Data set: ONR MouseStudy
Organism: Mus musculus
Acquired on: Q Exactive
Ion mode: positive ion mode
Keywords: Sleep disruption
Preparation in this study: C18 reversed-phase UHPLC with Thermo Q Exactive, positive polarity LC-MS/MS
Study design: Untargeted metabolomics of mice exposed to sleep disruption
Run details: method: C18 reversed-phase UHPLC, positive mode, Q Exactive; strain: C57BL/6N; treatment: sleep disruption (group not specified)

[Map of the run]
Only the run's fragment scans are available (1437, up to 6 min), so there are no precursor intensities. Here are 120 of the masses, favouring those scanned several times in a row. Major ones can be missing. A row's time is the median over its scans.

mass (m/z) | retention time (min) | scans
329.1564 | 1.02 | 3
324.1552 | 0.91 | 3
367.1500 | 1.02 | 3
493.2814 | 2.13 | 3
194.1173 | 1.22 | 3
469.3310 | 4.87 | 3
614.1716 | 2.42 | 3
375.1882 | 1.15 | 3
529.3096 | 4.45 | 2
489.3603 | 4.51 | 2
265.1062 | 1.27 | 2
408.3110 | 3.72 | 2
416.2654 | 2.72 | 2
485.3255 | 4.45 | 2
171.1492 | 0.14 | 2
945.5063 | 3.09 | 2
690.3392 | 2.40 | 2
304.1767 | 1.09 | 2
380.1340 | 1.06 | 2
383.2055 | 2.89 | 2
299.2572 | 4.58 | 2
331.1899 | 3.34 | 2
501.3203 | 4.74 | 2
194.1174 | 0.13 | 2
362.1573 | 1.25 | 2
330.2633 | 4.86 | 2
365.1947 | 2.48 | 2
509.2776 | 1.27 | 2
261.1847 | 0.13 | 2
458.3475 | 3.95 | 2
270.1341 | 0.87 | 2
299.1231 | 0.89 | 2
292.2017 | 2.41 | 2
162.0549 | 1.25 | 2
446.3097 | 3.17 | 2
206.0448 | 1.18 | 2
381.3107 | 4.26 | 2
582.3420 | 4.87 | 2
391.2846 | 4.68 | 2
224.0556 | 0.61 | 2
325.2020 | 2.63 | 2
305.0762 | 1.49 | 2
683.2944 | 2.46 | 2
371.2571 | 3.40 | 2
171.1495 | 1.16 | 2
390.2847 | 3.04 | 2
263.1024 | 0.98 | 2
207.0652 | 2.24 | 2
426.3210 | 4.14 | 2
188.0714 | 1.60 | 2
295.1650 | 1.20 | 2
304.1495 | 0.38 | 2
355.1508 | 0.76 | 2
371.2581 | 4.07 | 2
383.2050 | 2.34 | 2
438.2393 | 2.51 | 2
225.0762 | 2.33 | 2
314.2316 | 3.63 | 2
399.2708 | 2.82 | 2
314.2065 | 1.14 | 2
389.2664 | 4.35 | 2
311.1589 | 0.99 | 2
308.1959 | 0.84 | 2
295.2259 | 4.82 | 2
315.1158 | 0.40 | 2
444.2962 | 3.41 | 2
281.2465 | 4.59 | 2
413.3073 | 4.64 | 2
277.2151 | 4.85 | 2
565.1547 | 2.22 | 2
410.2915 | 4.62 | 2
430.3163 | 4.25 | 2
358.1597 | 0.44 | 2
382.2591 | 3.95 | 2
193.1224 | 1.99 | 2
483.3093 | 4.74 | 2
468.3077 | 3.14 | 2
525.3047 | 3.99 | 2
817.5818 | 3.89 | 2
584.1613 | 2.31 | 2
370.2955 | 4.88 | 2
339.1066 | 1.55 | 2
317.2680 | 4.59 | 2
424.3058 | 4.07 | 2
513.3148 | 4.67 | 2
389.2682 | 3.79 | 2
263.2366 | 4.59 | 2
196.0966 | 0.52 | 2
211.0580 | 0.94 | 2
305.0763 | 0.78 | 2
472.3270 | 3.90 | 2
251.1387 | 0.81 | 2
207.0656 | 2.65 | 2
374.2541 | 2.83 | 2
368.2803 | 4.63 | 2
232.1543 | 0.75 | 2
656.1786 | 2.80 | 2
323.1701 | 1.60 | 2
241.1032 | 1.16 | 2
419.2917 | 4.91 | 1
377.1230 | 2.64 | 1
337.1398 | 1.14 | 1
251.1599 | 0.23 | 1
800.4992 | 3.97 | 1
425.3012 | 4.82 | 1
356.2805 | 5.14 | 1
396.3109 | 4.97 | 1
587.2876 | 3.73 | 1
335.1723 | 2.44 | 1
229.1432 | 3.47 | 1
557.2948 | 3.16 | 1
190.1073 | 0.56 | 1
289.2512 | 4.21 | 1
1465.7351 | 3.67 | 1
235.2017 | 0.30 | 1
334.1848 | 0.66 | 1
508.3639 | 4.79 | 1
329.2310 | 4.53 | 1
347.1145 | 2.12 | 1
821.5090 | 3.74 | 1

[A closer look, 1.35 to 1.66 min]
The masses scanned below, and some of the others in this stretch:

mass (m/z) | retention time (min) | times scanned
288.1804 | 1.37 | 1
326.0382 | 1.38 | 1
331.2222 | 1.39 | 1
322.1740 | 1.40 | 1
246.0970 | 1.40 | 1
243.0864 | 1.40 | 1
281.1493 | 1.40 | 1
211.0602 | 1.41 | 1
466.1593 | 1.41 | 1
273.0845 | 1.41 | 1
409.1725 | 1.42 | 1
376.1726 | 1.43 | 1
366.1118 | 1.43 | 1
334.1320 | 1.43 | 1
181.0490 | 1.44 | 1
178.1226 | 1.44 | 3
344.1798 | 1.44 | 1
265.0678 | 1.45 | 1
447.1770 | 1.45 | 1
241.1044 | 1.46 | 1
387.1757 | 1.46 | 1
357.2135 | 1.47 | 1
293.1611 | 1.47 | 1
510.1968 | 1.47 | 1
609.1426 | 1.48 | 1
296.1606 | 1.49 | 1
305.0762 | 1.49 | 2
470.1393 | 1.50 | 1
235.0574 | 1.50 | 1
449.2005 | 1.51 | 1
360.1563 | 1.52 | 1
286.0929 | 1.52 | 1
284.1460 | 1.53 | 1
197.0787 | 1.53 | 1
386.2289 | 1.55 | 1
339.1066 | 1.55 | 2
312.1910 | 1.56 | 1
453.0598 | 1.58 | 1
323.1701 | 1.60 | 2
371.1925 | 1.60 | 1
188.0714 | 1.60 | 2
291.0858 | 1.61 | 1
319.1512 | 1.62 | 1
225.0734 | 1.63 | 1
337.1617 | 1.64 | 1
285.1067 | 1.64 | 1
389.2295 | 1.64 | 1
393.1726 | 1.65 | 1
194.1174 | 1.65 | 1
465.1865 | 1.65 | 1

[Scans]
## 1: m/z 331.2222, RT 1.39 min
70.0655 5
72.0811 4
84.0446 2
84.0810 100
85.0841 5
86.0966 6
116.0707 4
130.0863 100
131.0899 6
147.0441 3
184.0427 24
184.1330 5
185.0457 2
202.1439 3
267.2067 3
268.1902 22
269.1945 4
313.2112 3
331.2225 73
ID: Likely formula C16H30N2O5 ([M+H]+, ion C16H31N2O5+).
Peaks:
  70.0655 C4H8N+
  72.0811 C4H10N+
  84.0810 C5H10N+
  86.0966 C5H12N+
  116.0707 C5H10NO2+
  130.0863 C6H12NO2+
  184.1330 C10H18NO2+
  268.1902 C15H26NO3+ loss of CH5NO2
  331.2225 C16H31N2O5+ (precursor)
Possible structures for C16H30N2O5 [M+H]+ (probability):
  NC(CCCCNC(=O)CCCCCCCCC(=O)O)C(=O)O (in silico) (12%)
  NCCCCC(NC(=O)CCCCCCCCC(=O)O)C(=O)O (in silico) (7%)
  not listed (81%)

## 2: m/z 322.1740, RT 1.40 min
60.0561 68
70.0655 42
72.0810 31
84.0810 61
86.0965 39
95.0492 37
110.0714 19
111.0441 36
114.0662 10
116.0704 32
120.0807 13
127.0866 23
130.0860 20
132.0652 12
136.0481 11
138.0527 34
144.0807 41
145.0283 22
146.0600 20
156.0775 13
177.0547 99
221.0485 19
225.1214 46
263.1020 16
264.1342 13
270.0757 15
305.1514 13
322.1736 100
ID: Likely formula C14H25N3O4 ([M+Na]+, ion C14H25N3NaO4+). A better scan would help confirm this.
Peaks:
  70.0655 C4H8N+
  72.0810 C4H10N+
  84.0810 C5H10N+
  86.0965 C5H12N+
  95.0492 C6H7O+
  110.0714 C5H8N3+
  111.0441 C6H7O2+
  114.0662 C4H8N3O+
  116.0704 C5H10NO2+
  120.0807 C8H10N+
  127.0866 C6H11N2O+
  130.0860 C6H12NO2+
  132.0652 C5H10NO3+
  136.0481 C4H7N3NaO+
  138.0527 C5H9NNaO2+
  144.0807 C10H10N+
  145.0283 C9H5O2+
  146.0600 C9H8NO+
  177.0547 C10H9O3+
  225.1214 C9H18N2NaO3+ loss of C5H7NO
  322.1736 C14H25N3NaO4+ (precursor)

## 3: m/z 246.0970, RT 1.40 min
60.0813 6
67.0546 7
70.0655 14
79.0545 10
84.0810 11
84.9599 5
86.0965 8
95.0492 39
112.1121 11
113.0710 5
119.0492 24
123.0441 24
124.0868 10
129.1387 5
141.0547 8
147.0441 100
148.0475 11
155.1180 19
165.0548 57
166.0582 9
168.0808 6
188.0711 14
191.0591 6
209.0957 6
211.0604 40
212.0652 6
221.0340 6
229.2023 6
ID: Best ion formula, uncertain: C10H16NO6+.
Peaks:
  67.0546 C5H7+
  79.0545 C6H7+
  95.0492 C6H7O+
  119.0492 C8H7O+
  123.0441 C7H7O2+
  141.0547 C7H9O3+
  147.0441 C9H7O2+
  165.0548 C9H9O3+
  211.0604 C10H11O5+ loss of H2O + NH3

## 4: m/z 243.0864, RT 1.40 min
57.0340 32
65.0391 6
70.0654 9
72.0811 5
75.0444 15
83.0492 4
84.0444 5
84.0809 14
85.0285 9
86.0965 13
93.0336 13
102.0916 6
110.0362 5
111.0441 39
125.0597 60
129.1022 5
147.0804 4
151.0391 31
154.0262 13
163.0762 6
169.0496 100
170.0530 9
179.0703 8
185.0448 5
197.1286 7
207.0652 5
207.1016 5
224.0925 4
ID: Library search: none. Formula: undetermined. Mass differences fit C5H8O4 to 111.0441. Low-mass fragments fit 85.0285 C4H5O2+, 84.0809 C5H10N+, 84.0444 C4H6NO+, 75.0444 C3H7O2+, 70.0654 C4H8N+, 65.0391 C5H5+, 57.0340 C3H5O+.

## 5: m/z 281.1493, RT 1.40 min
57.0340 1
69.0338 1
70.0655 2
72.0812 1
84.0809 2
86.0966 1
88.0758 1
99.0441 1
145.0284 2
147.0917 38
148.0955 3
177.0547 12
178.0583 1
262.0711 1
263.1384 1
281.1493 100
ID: Ion formula C14H21N2O4+; adduct and structure open.
Peaks:
  70.0655 C4H8N+
  84.0809 C5H10N+
  145.0284 C9H5O2+
  147.0917 C9H11N2+
  177.0547 C10H9O3+
  281.1493 C14H21N2O4+ (precursor)

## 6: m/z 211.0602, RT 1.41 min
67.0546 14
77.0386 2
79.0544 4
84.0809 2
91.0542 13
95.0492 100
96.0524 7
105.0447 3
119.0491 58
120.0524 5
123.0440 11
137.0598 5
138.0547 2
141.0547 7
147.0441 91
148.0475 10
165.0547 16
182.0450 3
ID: Ion formula C10H11O5+; adduct and structure open. May be an in-source fragment.
Peaks:
  67.0546 C5H7+
  91.0542 C7H7+
  95.0492 C6H7O+
  119.0491 C8H7O+ loss of C2H4O4
  123.0440 C7H7O2+ loss of C3H4O3
  137.0598 C8H9O2+ loss of C2H2O3
  141.0547 C7H9O3+ loss of C3H2O2
  147.0441 C9H7O2+ loss of CH2O2 + H2O
  165.0547 C9H9O3+ loss of CH2O2

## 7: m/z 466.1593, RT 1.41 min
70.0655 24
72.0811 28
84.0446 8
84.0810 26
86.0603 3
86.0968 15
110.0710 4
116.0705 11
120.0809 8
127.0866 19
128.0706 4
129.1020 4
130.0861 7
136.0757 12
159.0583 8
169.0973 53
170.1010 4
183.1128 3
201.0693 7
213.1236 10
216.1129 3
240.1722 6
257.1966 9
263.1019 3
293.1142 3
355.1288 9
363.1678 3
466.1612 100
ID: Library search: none. Tentative formulas, best first: C24H24N3O7+, score 0.24. Low-mass fragments fit 120.0809 C8H10N+, 116.0705 C5H10NO2+, 110.0710 C5H8N3+, 86.0968 C5H12N+, 86.0603 C4H8NO+, 84.0810 C5H10N+, 84.0446 C4H6NO+, 72.0811 C4H10N+, 70.0655 C4H8N+. Commonly read as 86.0968 (leucine or isoleucine immonium), 84.0810 (lysine or pipecolate immonium), 70.0655 (proline immonium), though other structures fit.

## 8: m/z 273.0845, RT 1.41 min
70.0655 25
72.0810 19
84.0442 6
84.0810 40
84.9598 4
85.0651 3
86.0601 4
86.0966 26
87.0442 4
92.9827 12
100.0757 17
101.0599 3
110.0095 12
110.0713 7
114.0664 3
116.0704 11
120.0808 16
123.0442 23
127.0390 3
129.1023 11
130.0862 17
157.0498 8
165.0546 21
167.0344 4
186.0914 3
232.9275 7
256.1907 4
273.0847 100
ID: Best ion formula, uncertain: C12H14N2NaO4+. Another ion of the same compound would help confirm this.
Peaks:
  70.0655 C4H8N+
  72.0810 C4H10N+
  84.0442 C4H6NO+
  84.0810 C5H10N+
  85.0651 C5H9O+
  86.0601 C4H8NO+
  87.0442 C4H7O2+
  100.0757 C5H10NO+
  101.0599 C5H9O2+
  116.0704 C5H10NO2+
  120.0808 C8H10N+
  123.0442 C7H7O2+
  127.0390 C6H7O3+
  130.0862 C6H12NO2+
  157.0498 C7H9O4+
  165.0546 C9H9O3+
  167.0344 C8H7O4+
  186.0914 C12H12NO+ loss of H2NNaO3
  273.0847 C12H14N2NaO4+ (precursor)

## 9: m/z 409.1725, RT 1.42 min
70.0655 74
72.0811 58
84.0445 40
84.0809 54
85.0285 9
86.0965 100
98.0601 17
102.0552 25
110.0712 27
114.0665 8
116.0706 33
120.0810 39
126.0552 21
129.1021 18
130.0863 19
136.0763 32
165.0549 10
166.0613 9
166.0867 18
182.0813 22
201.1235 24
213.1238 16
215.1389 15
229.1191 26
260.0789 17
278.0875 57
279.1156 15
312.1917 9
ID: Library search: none. Formula: undetermined. Low-mass fragments fit 136.0763 C8H10NO+, 126.0552 C6H8NO2+, 120.0810 C8H10N+, 116.0706 C5H10NO2+, 102.0552 C4H8NO2+, 86.0965 C5H12N+, 85.0285 C4H5O2+, 84.0809 C5H10N+, 84.0445 C4H6NO+, 72.0811 C4H10N+, 70.0655 C4H8N+. Commonly read as 136.0763 (tyrosine immonium), 120.0810 (phenylalanine immonium), 86.0965 (leucine or isoleucine immonium), though other structures fit.

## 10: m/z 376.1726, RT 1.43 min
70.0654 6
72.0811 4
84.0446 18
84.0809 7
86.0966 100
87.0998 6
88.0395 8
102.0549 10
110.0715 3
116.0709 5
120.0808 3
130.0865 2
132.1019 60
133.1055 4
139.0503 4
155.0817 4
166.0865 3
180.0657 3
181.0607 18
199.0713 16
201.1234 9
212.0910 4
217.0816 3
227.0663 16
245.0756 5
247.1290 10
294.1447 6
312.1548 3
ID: Tentatively Glu-Asp-Ile, CCC(C)C(NC(=O)C(CC(=O)O)NC(=O)C(N)CCC(=O)O)C(=O)O or a related isomer (C15H25N3O8, [M+H]+).
Peaks:
  70.0654 C4H8N+
  72.0811 C4H10N+
  84.0446 C4H6NO+
  84.0809 C5H10N+
  86.0966 C5H12N+
  88.0395 C3H6NO2+
  102.0549 C4H8NO2+
  116.0709 C5H10NO2+
  132.1019 C6H14NO2+
  181.0607 C8H9N2O3+
  199.0713 C8H11N2O4+
  201.1234 C9H17N2O3+
  212.0910 C10H14NO4+
  227.0663 C9H11N2O5+
  245.0756 C9H13N2O6+
  247.1290 C10H19N2O5+
  294.1447 C14H20N3O4+
Possible structures for C15H25N3O8 [M+H]+ (probability):
  Glu-Asp-Ile, CCC(C)C(NC(=O)C(CC(=O)O)NC(=O)C(N)CCC(=O)O)C(=O)O (28%)
  Glu-Asp-Leu, CC(C)CC(NC(=O)C(CC(=O)O)NC(=O)C(N)CCC(=O)O)C(=O)O (5%)
  not listed (67%)

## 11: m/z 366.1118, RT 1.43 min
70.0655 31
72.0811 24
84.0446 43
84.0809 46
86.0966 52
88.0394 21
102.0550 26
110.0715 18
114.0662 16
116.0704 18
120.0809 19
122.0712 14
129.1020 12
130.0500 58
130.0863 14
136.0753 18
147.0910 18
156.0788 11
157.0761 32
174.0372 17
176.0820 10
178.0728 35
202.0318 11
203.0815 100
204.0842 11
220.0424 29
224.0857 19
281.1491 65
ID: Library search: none. Formula: undetermined. Low-mass fragments fit 157.0761 C10H9N2+, 147.0910 C9H11N2+, 130.0500 C5H8NO3+, 120.0809 C8H10N+, 116.0704 C5H10NO2+, 102.0550 C4H8NO2+, 88.0394 C3H6NO2+, 86.0966 C5H12N+, 84.0809 C5H10N+, 84.0446 C4H6NO+, 72.0811 C4H10N+, 70.0655 C4H8N+. Commonly read as 120.0809 (phenylalanine immonium), 86.0966 (leucine or isoleucine immonium), 84.0809 (lysine or pipecolate immonium), though other structures fit.

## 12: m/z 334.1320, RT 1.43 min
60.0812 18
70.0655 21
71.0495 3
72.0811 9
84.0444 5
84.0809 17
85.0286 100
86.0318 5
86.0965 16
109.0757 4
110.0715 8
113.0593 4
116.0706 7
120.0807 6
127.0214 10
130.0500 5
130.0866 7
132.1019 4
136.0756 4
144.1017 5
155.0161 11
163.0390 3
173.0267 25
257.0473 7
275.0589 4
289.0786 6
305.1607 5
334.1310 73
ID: Best ion formula, uncertain: C14H24NO6S+.
Peaks:
  60.0812 C3H10N+
  70.0655 C4H8N+
  72.0811 C4H10N+
  84.0444 C4H6NO+
  84.0809 C5H10N+
  85.0286 C4H5O2+
  86.0965 C5H12N+
  116.0706 C5H10NO2+
  120.0807 C8H10N+
  127.0214 C6H7OS+
  130.0500 C5H8NO3+
  130.0866 C6H12NO2+
  132.1019 C6H14NO2+
  136.0756 C8H10NO+
  144.1017 C7H14NO2+
  155.0161 C7H7O2S+
  173.0267 C7H9O3S+
  257.0473 C11H13O5S+
  275.0589 C11H15O6S+ loss of C3H9N
  334.1310 C14H24NO6S+ (precursor)

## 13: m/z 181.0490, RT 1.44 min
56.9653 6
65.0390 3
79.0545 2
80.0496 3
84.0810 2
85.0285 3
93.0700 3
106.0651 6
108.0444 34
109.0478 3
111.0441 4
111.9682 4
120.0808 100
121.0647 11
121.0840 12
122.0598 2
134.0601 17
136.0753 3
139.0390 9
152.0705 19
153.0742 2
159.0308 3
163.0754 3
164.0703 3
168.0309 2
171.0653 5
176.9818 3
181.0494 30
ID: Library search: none. Formula: undetermined.

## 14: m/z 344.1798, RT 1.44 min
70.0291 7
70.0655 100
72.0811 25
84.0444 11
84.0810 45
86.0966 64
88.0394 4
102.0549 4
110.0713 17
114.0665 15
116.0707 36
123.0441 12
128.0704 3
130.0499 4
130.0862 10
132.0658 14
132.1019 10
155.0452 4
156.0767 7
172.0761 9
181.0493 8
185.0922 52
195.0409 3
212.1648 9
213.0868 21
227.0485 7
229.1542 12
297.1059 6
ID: Likely formula C15H25N3O6 ([M+H]+, ion C15H26N3O6+).
Peaks:
  70.0291 C3H4NO+
  70.0655 C4H8N+
  72.0811 C4H10N+
  84.0444 C4H6NO+
  84.0810 C5H10N+
  86.0966 C5H12N+
  110.0713 C5H8N3+
  114.0665 C4H8N3O+
  116.0707 C5H10NO2+
  123.0441 C7H7O2+
  130.0862 C6H12NO2+
  132.0658 C5H10NO3+
  132.1019 C6H14NO2+
  156.0767 C6H10N3O2+
  172.0761 C11H10NO+
  181.0493 C9H9O4+
  185.0922 C8H13N2O3+
  212.1648 C12H22NO2+
  213.0868 C9H13N2O4+
  229.1542 C11H21N2O3+
Possible structures for C15H25N3O6 [M+H]+ (probability):
  Asp-Pro-Ile, CCC(C)C(NC(=O)C1CCCN1C(=O)C(N)CC(=O)O)C(=O)O (10%)
  not listed (90%)

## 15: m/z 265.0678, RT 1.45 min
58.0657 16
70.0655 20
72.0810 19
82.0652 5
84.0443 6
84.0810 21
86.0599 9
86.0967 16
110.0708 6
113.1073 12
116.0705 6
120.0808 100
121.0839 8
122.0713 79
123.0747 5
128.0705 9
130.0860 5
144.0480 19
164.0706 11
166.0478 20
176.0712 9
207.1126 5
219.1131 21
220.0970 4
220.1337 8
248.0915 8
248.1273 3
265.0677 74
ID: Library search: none. Formula: undetermined. Low-mass fragments fit 116.0705 C5H10NO2+, 113.1073 C6H13N2+, 110.0708 C5H8N3+, 86.0599 C4H8NO+, 84.0443 C4H6NO+, 82.0652 C5H8N+, 58.0657 C3H8N+.

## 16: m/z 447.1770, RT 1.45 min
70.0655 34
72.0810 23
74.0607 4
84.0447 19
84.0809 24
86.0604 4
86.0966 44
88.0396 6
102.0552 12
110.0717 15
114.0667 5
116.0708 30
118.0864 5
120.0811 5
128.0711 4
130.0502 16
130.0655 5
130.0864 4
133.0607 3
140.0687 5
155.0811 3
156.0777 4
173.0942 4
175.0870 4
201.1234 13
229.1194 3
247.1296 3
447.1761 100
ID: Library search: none. Tentative formulas, best first: C22H27N2O8+, score 0.18. Low-mass fragments fit 130.0655 C9H8N+, 130.0502 C5H8NO3+, 128.0711 C6H10NO2+, 120.0811 C8H10N+, 118.0864 C5H12NO2+, 116.0708 C5H10NO2+, 102.0552 C4H8NO2+, 88.0396 C3H6NO2+, 86.0966 C5H12N+, 86.0604 C4H8NO+, 84.0809 C5H10N+, 84.0447 C4H6NO+, 74.0607 C3H8NO+, 72.0810 C4H10N+, 70.0655 C4H8N+. Commonly read as 86.0966 (leucine or isoleucine immonium), 84.0809 (lysine or pipecolate immonium), 84.0447 (glutamate or glutamine fragment), though other structures fit.

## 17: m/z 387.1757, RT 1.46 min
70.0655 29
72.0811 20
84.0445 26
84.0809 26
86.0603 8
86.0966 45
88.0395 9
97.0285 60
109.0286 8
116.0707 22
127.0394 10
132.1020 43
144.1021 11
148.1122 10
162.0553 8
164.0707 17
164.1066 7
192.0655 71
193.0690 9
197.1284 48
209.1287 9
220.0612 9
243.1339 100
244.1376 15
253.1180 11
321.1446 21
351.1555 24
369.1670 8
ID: Best ion formula, uncertain: C17H27N2O8+.
Peaks:
  70.0655 C4H8N+
  72.0811 C4H10N+
  84.0445 C4H6NO+
  84.0809 C5H10N+
  86.0603 C4H8NO+
  86.0966 C5H12N+
  88.0395 C3H6NO2+
  97.0285 C5H5O2+
  109.0286 C6H5O2+
  116.0707 C5H10NO2+
  127.0394 C6H7O3+
  132.1020 C6H14NO2+
  144.1021 C7H14NO2+
  148.1122 C10H14N+
  162.0553 C9H8NO2+
  164.0707 C9H10NO2+
  164.1066 C10H14NO+
  192.0655 C10H10NO3+
  197.1284 C10H17N2O2+
  209.1287 C11H17N2O2+
  243.1339 C11H19N2O4+
  253.1180 C12H17N2O4+
  321.1446 C16H21N2O5+
  351.1555 C17H23N2O6+ loss of 2 H2O
  369.1670 C17H25N2O7+ loss of H2O

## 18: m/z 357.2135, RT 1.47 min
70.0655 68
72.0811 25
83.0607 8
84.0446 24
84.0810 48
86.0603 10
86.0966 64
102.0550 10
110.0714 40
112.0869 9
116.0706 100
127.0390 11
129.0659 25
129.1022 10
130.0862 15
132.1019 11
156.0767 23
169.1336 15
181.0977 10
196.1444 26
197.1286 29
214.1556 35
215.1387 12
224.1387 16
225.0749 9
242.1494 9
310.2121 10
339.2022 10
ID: Likely formula C16H28N4O5 ([M+H]+, ion C16H29N4O5+). Class: Carboxylic acids and derivatives.
Peaks:
  70.0655 C4H8N+
  72.0811 C4H10N+
  83.0607 C4H7N2+
  84.0446 C4H6NO+
  84.0810 C5H10N+
  86.0603 C4H8NO+
  86.0966 C5H12N+
  102.0550 C4H8NO2+
  110.0714 C5H8N3+
  112.0869 C5H10N3+
  116.0706 C5H10NO2+
  127.0390 C6H7O3+
  129.0659 C5H9N2O2+
  129.1022 C6H13N2O+
  130.0862 C6H12NO2+
  132.1019 C6H14NO2+
  156.0767 C6H10N3O2+
  169.1336 C9H17N2O+
  181.0977 C9H13N2O2+
  196.1444 C10H18N3O+
  197.1286 C10H17N2O2+
  214.1556 C10H20N3O2+
  215.1387 C10H19N2O3+
  224.1387 C11H18N3O2+
  225.0749 C11H13O5+
  242.1494 C11H20N3O3+
  339.2022 C16H27N4O4+ loss of H2O
Possible structures for C16H28N4O5 [M+H]+ (probability):
  Gln-Ile-Pro, CCC(C)C(NC(=O)C(N)CCC(N)=O)C(=O)N1CCCC1C(=O)O (14%)
  Gln-Leu-Pro, CC(C)CC(NC(=O)C(N)CCC(N)=O)C(=O)N1CCCC1C(=O)O (8%)
  not listed (78%)

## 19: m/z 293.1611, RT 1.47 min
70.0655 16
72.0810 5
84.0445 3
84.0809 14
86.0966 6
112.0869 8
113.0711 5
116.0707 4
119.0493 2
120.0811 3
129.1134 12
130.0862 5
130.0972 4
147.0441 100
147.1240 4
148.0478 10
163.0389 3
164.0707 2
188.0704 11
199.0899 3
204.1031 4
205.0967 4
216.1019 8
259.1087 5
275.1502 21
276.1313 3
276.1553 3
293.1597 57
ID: Tentatively N=C(N)NCC(O)CCNC(=O)C=Cc1ccc(O)cc1 or a related isomer (C14H20N4O3, [M+H]+).
Peaks:
  70.0655 C4H8N+
  72.0810 C4H10N+
  84.0809 C5H10N+
  86.0966 C5H12N+
  112.0869 C5H10N3+
  113.0711 C5H9N2O+
  116.0707 C5H10NO2+
  129.1134 C5H13N4+
  130.0862 C6H12NO2+
  147.0441 C9H7O2+
  147.1240 C5H15N4O+
  188.0704 C11H10NO2+
  204.1031 C12H14NO2+ loss of C2H7N3O
  205.0967 C11H13N2O2+ loss of C3H8N2O
  216.1019 C13H14NO2+ loss of CH7N3O
  275.1502 C14H19N4O2+ loss of H2O
  293.1597 C14H21N4O3+ (precursor)
Possible structures for C14H20N4O3 [M+H]+ (probability):
  N=C(N)NCC(O)CCNC(=O)C=Cc1ccc(O)cc1 (34%)
  NC(N)=NCCC(O)CNC(=O)C=Cc1ccc(O)cc1 (16%)
  not listed (50%)

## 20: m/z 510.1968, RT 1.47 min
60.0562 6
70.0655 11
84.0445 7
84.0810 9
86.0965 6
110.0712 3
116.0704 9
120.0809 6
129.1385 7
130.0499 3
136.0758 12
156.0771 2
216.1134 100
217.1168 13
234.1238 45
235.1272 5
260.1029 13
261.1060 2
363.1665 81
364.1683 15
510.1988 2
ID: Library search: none. Formula: undetermined. Low-mass fragments fit 129.1385 C7H17N2+, 120.0809 C8H10N+, 116.0704 C5H10NO2+, 86.0965 C5H12N+, 84.0810 C5H10N+, 84.0445 C4H6NO+, 70.0655 C4H8N+.

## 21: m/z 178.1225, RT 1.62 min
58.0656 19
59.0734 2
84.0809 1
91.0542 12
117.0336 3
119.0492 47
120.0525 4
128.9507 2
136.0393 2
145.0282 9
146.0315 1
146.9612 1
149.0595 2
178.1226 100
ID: Ion formula C11H16NO+; adduct and structure open.
Peaks:
  58.0656 C3H8N+
  91.0542 C7H7+ loss of C4H9NO
  119.0492 C8H7O+ loss of C3H9N
  178.1226 C11H16NO+ (precursor)
Possible structures for C11H16NO [M]+ (probability):
  (3-formylphenyl)methyl-trimethylazanium, C[N+](C)(C)Cc1cccc(C=O)c1 (34%)
  (2-formylphenyl)methyl-trimethylazanium, C[N+](C)(C)Cc1ccccc1C=O (27%)
  trimethyl(phenacyl)azanium, C[N+](C)(C)CC(=O)c1ccccc1 (16%)
  (4-formylphenyl)methyl-trimethylazanium, C[N+](C)(C)Cc1ccc(C=O)cc1 (4%)
  not listed (19%)

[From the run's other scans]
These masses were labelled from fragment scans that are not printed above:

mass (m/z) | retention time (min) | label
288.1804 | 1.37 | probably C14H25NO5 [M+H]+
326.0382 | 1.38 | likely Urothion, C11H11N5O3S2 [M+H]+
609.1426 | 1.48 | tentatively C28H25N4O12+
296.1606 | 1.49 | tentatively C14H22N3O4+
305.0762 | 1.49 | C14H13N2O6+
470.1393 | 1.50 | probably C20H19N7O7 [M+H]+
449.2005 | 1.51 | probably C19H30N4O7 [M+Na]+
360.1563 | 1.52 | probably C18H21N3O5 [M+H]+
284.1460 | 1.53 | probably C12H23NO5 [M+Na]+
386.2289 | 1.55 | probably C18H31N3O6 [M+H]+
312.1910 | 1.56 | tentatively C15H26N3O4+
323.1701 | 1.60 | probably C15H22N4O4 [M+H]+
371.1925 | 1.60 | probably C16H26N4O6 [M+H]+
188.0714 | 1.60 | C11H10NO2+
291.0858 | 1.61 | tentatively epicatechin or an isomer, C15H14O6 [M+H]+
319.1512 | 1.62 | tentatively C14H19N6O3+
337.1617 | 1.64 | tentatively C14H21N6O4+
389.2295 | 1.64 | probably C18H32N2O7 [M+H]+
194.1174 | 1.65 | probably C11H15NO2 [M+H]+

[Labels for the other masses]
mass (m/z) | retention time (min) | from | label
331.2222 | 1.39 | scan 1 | probably C16H30N2O5 [M+H]+
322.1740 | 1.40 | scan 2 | probably C14H25N3O4 [M+Na]+
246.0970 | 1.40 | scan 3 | tentatively C10H16NO6+
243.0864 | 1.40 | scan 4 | no label
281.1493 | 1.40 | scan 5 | C14H21N2O4+
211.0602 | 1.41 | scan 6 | C10H11O5+
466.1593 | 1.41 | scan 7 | no label
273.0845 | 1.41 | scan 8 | tentatively C12H14N2NaO4+
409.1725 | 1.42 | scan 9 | no label
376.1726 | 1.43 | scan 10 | tentatively Glu-Asp-Ile or an isomer, C15H25N3O8 [M+H]+
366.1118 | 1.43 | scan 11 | no label
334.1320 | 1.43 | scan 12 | tentatively C14H24NO6S+
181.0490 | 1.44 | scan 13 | no label
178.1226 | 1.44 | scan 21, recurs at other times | C11H16NO+ (perhaps background, or a peak's tail)
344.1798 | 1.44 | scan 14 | probably C15H25N3O6 [M+H]+
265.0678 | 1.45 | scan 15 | no label
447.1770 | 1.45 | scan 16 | no label
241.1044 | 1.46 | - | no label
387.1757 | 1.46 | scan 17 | tentatively C17H27N2O8+
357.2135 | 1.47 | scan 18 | probably C16H28N4O5 [M+H]+
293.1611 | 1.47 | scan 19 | tentatively N=C(N)NCC(O)CCNC(=O)C=Cc1ccc(O)cc1 or an isomer, C14H20N4O3 [M+H]+
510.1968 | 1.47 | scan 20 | no label
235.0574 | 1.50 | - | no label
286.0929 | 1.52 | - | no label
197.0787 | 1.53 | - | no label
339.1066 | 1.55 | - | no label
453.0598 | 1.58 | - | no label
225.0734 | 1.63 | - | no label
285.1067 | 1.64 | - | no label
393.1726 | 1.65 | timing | probably [M+Na]+ of the molecule that gives 371.1925 (C16H26N4O6)
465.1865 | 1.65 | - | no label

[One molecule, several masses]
- At 1.60 min, 2 masses probably come from one molecule, C16H26N4O6: 371.1925 [M+H]+ and 393.1726 [M+Na]+.